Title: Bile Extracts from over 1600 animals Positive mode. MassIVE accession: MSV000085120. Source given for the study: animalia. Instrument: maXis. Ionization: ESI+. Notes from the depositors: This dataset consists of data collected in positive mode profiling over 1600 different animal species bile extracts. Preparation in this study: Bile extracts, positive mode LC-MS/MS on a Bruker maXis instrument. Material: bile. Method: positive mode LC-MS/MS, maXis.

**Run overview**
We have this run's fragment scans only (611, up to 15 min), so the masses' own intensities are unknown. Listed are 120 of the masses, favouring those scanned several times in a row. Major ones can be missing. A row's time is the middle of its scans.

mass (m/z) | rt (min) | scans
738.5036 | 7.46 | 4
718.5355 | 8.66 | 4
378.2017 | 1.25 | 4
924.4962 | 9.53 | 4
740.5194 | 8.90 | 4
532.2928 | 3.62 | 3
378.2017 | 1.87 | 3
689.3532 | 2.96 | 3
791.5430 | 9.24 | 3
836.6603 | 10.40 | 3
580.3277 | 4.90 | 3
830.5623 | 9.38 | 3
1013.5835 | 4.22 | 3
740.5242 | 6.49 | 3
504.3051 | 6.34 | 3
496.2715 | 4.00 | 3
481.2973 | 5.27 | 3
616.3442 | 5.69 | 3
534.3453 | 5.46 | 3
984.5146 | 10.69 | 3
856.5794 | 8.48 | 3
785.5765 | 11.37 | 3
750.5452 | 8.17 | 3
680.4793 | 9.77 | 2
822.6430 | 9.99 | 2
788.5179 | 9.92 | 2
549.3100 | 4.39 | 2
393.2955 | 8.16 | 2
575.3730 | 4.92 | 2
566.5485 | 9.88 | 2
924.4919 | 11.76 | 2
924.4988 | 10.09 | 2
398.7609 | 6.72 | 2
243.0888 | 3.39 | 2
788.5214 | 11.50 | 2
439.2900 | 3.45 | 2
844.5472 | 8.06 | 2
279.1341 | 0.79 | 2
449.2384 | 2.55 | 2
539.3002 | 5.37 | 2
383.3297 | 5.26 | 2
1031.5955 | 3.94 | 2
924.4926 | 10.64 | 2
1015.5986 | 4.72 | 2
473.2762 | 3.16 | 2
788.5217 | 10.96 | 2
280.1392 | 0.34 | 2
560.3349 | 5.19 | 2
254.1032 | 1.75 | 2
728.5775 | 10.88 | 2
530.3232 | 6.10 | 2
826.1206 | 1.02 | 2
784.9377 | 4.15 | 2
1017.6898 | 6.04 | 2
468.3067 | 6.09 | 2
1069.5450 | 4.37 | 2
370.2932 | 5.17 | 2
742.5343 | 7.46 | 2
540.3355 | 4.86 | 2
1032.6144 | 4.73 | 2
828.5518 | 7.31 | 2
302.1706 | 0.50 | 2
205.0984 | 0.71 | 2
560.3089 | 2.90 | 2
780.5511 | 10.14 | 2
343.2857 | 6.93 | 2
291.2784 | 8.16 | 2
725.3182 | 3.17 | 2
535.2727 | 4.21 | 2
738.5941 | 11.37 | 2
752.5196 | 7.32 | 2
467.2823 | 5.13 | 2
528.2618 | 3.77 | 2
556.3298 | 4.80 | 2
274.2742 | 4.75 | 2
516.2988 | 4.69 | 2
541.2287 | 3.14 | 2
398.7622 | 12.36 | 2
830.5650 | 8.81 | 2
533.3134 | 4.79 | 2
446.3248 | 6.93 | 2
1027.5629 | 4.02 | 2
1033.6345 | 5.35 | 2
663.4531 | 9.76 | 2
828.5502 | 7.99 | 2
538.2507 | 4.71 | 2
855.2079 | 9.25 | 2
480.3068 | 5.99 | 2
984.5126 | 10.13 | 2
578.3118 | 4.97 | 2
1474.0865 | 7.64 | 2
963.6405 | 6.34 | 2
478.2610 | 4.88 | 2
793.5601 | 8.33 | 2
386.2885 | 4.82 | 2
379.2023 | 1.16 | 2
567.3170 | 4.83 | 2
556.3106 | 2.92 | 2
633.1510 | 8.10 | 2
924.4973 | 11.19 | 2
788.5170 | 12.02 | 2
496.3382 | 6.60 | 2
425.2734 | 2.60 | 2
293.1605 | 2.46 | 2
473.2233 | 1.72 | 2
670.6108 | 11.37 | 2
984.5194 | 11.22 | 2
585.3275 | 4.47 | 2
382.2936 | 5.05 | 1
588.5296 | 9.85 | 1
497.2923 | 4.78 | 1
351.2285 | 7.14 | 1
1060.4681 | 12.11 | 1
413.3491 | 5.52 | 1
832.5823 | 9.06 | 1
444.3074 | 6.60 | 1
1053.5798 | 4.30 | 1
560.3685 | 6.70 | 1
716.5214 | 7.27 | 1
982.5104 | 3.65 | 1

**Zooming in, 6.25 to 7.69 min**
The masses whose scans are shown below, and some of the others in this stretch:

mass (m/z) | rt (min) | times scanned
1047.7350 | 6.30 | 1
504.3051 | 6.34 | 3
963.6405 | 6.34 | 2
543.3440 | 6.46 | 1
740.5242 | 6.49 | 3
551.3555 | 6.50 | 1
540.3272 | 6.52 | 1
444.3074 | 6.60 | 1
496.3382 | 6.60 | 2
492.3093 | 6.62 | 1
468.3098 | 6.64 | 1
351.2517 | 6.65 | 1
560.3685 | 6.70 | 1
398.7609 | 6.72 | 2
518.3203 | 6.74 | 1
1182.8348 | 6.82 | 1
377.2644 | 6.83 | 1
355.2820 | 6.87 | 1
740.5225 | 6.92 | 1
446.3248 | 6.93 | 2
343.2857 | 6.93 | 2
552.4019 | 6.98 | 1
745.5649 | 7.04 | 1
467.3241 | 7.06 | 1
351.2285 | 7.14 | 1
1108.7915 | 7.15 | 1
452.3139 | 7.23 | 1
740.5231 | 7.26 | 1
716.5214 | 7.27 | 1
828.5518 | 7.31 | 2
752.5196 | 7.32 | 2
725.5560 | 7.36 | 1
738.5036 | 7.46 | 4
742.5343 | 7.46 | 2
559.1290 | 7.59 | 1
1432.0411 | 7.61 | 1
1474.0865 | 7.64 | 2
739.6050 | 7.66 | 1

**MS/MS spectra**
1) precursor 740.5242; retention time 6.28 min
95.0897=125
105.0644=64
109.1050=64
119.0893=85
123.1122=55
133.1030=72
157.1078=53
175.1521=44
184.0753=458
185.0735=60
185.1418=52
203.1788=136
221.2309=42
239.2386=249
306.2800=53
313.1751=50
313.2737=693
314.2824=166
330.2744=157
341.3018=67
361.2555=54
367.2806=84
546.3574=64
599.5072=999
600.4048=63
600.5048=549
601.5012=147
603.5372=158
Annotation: Ion formula C41H75NO8P+; adduct and structure open. Class: Glycerophospholipids.
Peaks:
133.1030 C10H13+
203.1788 C15H23+
239.2386 C16H31O+
306.2800 C20H36NO+
313.2737 C19H37O3+
361.2555 C26H33O+
546.3574 C28H53NO7P+
599.5072 C39H67O4+
600.4048 C32H59NO7P+
603.5372 C39H71O4+

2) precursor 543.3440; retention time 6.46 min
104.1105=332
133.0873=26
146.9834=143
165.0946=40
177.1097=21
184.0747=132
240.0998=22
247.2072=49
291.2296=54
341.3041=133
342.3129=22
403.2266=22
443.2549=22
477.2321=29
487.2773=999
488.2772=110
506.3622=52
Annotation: Probably LPS 18:0, C24H48NO9P, as [M+NH4]+. This ion alone may not settle the call.
Peaks:
146.9834 C4H4O4P+
247.2072 C17H27O+
291.2296 C14H31N2O4+
341.3041 C21H41O3+
487.2773 C20H44N2O9P+ (C4H8 lost)

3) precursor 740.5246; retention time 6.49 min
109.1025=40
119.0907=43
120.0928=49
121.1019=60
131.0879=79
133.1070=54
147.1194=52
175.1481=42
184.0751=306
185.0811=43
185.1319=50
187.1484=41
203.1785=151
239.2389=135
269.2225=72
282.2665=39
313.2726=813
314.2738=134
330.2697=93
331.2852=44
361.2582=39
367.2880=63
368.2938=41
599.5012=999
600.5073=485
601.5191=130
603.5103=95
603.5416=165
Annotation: Ion formula C41H75NO8P+; adduct and structure open. Class: Glycerophospholipids.
Peaks:
121.1019 C9H13+
175.1481 C13H19+
185.1319 C14H17+
187.1484 C14H19+
203.1785 C15H23+
239.2389 C16H31O+
313.2726 C19H37O3+
331.2852 C19H39O4+
599.5012 C39H67O4+
601.5191 C39H69O4+
603.5103 C35H72O5P+
603.5416 C39H71O4+

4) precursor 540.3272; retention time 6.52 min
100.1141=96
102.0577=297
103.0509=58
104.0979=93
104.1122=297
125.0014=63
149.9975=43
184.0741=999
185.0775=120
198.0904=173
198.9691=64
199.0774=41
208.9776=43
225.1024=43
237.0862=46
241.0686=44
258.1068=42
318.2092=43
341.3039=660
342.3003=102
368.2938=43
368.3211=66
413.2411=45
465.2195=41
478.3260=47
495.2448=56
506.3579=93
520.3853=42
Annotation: C25H51NO9P+; most likely C25H50NO9P as [M+H]+. No structure assigned. Class: Glycerophospholipids. This scan alone may not settle the call.
Peaks:
125.0014 C2H6O4P+
184.0741 C5H15NO4P+
199.0774 C13H11O2+
341.3039 C21H41O3+
342.3003 C20H40NO3+
368.2938 C18H43NO4P+

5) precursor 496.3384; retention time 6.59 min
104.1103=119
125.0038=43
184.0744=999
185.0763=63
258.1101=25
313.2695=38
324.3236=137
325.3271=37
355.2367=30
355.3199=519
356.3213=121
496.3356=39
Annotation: Ion formula C24H51NO7P+; adduct and structure open. Class: Glycerophospholipids.
Peaks:
184.0744 C5H15NO4P+
355.3199 C22H43O3+
496.3356 C24H51NO7P+ precursor

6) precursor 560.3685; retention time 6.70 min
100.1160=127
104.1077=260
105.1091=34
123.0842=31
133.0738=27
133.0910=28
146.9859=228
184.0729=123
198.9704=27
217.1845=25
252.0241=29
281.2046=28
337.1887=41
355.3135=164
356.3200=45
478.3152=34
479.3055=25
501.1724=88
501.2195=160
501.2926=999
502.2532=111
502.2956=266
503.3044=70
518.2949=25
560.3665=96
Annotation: C27H56NNaO7P+; most likely C27H56NO7P as [M+Na]+. No structure assigned. Class: Glycerophospholipids.
Peaks:
104.1077 C5H14NO+
146.9859 C4H4O4P+
501.2926 C24H47NaO7P+ (C3H9N lost)
560.3665 C27H56NNaO7P+ precursor

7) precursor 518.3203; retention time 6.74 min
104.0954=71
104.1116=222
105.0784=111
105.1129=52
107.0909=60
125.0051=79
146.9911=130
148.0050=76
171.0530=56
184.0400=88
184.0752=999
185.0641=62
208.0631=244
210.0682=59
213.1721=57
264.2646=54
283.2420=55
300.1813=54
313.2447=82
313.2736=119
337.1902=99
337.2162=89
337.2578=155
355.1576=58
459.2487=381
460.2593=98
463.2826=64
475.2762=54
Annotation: Best ion formula, uncertain: C26H49NO7P+. Class: Glycerophospholipids.
Peaks:
184.0400 C11H6NO2+
283.2420 C21H31+
313.2736 C19H37O3+
459.2487 C23H40O7P+ (C3H9N lost)
463.2826 C23H44O7P+ (C3H5N lost)

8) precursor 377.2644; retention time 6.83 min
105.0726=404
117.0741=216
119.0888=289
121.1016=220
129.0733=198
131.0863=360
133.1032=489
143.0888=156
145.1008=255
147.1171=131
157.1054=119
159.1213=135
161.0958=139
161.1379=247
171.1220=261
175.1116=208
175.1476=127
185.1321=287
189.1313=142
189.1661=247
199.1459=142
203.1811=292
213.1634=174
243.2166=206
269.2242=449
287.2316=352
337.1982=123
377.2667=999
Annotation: Best ion formula, uncertain: C21H38NaO4+. This ion alone may not settle the call. Some main peaks are unassigned, so the spectrum may be mixed.

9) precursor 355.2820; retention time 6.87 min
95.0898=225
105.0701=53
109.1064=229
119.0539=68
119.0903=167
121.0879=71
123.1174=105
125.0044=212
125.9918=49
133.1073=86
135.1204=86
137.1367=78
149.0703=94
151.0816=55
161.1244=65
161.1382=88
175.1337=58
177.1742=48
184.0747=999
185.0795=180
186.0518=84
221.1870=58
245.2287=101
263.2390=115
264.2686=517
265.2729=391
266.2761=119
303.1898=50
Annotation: Low-mass fragments fit 123.1174 C9H15+, 105.0701 C8H9+. Formula: undetermined. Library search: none.

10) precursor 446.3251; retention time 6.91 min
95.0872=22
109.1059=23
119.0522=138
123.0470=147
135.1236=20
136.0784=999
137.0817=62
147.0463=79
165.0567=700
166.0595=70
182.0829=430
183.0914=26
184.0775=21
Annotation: Ion formula C27H44NO4+; adduct and structure open. This scan alone may not settle the call. Some main peaks are unassigned, so the spectrum may be mixed.

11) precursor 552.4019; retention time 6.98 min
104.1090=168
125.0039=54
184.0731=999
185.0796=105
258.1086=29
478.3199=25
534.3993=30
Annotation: C28H59NO7P+; most likely C28H58NO7P as [M+H]+. No structure assigned. Class: Glycerophospholipids.
Peaks:
184.0731 C5H15NO4P+

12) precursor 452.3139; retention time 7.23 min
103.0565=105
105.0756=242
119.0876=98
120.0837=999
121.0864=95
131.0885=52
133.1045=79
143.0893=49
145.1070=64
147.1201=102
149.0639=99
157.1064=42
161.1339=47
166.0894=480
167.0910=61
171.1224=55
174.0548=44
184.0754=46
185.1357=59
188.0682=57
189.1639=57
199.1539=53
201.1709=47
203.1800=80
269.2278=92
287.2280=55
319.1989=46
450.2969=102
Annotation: Ion formula C29H42NO3+; adduct and structure open. This scan alone may not settle the call. Some main peaks are unassigned, so the spectrum may be mixed.

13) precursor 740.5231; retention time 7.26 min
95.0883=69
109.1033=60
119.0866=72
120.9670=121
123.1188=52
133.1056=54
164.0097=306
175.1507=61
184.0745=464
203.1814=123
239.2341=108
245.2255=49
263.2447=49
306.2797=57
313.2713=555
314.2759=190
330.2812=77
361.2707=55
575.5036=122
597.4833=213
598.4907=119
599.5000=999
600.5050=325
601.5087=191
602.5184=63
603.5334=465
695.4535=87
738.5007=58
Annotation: Ion formula C41H75NO8P+; adduct and structure open. Class: Glycerophospholipids.
Peaks:
119.0866 C9H11+
184.0745 C5H15NO4P+
203.1814 C15H23+
245.2255 C18H29+
306.2797 C20H36NO+
330.2812 C22H36NO+
575.5036 C37H67O4+
602.5184 C38H68NO4+

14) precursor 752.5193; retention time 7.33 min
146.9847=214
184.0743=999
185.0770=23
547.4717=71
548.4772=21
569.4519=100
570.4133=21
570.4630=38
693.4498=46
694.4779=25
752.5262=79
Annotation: Best ion formula, uncertain: C42H75NO8P+.
Peaks:
146.9847 C4H4O4P+
184.0743 C5H15NO4P+
547.4717 C35H63O4+
693.4498 C39H66O8P+ (C3H9N lost)
752.5262 C42H75NO8P+ precursor

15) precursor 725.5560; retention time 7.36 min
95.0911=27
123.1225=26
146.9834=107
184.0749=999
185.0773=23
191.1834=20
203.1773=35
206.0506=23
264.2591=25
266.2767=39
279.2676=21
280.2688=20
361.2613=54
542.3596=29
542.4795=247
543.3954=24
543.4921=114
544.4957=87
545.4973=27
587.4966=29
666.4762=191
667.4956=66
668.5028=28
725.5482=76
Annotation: Probably SM 36:4;O2, C41H77N2O6P, as [M+H]+.
Peaks:
146.9834 C4H4O4P+

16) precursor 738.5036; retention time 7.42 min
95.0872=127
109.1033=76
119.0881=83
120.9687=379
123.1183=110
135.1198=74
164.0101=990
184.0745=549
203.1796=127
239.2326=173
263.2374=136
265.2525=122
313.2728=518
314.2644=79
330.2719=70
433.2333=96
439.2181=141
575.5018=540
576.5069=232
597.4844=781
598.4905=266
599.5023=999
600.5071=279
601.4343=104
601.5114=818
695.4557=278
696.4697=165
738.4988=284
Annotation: Ion formula C39H74NNaO8P+; adduct and structure open. Class: Glycerophospholipids.
Peaks:
95.0872 C7H11+
120.9687 C2H2O4P+
123.1183 C9H15+
203.1796 C15H23+
313.2728 C19H37O3+
597.4844 C37H66NaO4+
599.5023 C37H68NaO4+
601.4343 C35H63NaO4P+
738.4988 C39H74NNaO8P+ precursor

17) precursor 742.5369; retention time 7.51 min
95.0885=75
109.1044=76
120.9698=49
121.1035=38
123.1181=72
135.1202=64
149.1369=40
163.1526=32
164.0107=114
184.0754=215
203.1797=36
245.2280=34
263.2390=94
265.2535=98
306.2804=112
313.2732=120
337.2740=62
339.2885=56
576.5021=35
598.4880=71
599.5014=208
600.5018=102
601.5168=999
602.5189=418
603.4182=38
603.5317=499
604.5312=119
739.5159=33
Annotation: Ion formula C41H77NO8P+; adduct and structure open. Class: Glycerophospholipids.
Peaks:
120.9698 C2H2O4P+
123.1181 C9H15+
164.0107 C4H7NO4P+
263.2390 C18H31O+
265.2535 C18H33O+
306.2804 C20H36NO+
313.2732 C19H37O3+
337.2740 C21H37O3+
339.2885 C21H39O3+
598.4880 C38H64NO4+
601.5168 C39H69O4+
604.5312 C38H70NO4+

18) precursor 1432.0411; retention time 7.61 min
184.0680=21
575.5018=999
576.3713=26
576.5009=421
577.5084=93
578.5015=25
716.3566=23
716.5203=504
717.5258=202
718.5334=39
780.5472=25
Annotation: Ion formula C78H149N2O16P2+; adduct and structure open. This ion alone may not settle the call. Some main peaks are unassigned, so the spectrum may be mixed.

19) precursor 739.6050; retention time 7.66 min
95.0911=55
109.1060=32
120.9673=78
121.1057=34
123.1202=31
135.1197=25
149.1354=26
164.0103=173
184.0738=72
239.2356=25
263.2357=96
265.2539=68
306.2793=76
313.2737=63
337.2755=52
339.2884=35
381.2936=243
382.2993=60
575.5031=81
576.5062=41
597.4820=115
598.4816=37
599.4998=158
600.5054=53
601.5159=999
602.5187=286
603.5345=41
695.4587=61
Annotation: Ion formula C42H84NaO8+; adduct and structure open. This scan alone may not settle the call.
Peaks:
265.2539 C18H33O+
313.2737 C19H37O3+
337.2755 C21H37O3+
575.5031 C35H68NaO4+
601.5159 C39H69O4+

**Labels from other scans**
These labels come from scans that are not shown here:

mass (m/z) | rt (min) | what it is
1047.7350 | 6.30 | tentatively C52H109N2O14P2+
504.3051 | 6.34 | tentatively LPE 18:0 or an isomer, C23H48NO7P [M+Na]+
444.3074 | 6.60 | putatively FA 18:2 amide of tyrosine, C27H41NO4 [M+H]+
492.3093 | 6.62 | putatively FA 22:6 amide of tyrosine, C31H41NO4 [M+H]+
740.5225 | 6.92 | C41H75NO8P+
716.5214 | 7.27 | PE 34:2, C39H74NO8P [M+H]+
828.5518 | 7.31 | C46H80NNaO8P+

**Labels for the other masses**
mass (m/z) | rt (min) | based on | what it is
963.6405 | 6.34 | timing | probably [2M+H]+ of the molecule that gives 504.3051 (tentatively LPE 18:0 or an isomer)
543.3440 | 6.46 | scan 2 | likely LPS 18:0, C24H48NO9P [M+NH4]+
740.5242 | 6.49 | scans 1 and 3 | C41H75NO8P+
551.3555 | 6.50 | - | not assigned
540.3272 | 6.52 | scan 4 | probably C25H50NO9P [M+H]+
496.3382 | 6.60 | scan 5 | C24H51NO7P+
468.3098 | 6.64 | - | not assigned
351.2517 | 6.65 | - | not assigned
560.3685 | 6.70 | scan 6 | probably C27H56NO7P [M+Na]+
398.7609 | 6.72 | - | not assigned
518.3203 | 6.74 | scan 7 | tentatively C26H49NO7P+
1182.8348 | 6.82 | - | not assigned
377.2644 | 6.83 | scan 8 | tentatively C21H38NaO4+ (the spectrum may be mixed)
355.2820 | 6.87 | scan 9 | not assigned
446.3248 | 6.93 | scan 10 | probably C27H44NO4+ (the spectrum may be mixed)
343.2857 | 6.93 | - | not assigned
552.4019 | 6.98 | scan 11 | probably C28H58NO7P [M+H]+
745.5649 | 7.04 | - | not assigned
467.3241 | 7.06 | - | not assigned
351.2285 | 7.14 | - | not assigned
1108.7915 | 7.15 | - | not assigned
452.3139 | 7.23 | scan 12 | probably C29H42NO3+ (the spectrum may be mixed)
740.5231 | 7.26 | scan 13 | C41H75NO8P+
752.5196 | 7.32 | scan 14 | tentatively C42H75NO8P+
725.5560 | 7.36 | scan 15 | likely SM 36:4;O2, C41H77N2O6P [M+H]+
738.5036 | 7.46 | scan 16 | C39H74NNaO8P+
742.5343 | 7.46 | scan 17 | C41H77NO8P+
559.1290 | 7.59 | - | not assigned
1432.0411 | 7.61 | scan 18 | probably C78H149N2O16P2+ (the spectrum may be mixed)
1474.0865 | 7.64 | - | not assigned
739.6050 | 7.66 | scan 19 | probably C42H84NaO8+

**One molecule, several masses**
- At 6.34 min, 2 masses probably come from one molecule, tentatively LPE 18:0 or an isomer (C23H48NO7P): 504.3051 [M+Na]+ and 963.6405 [2M+H]+.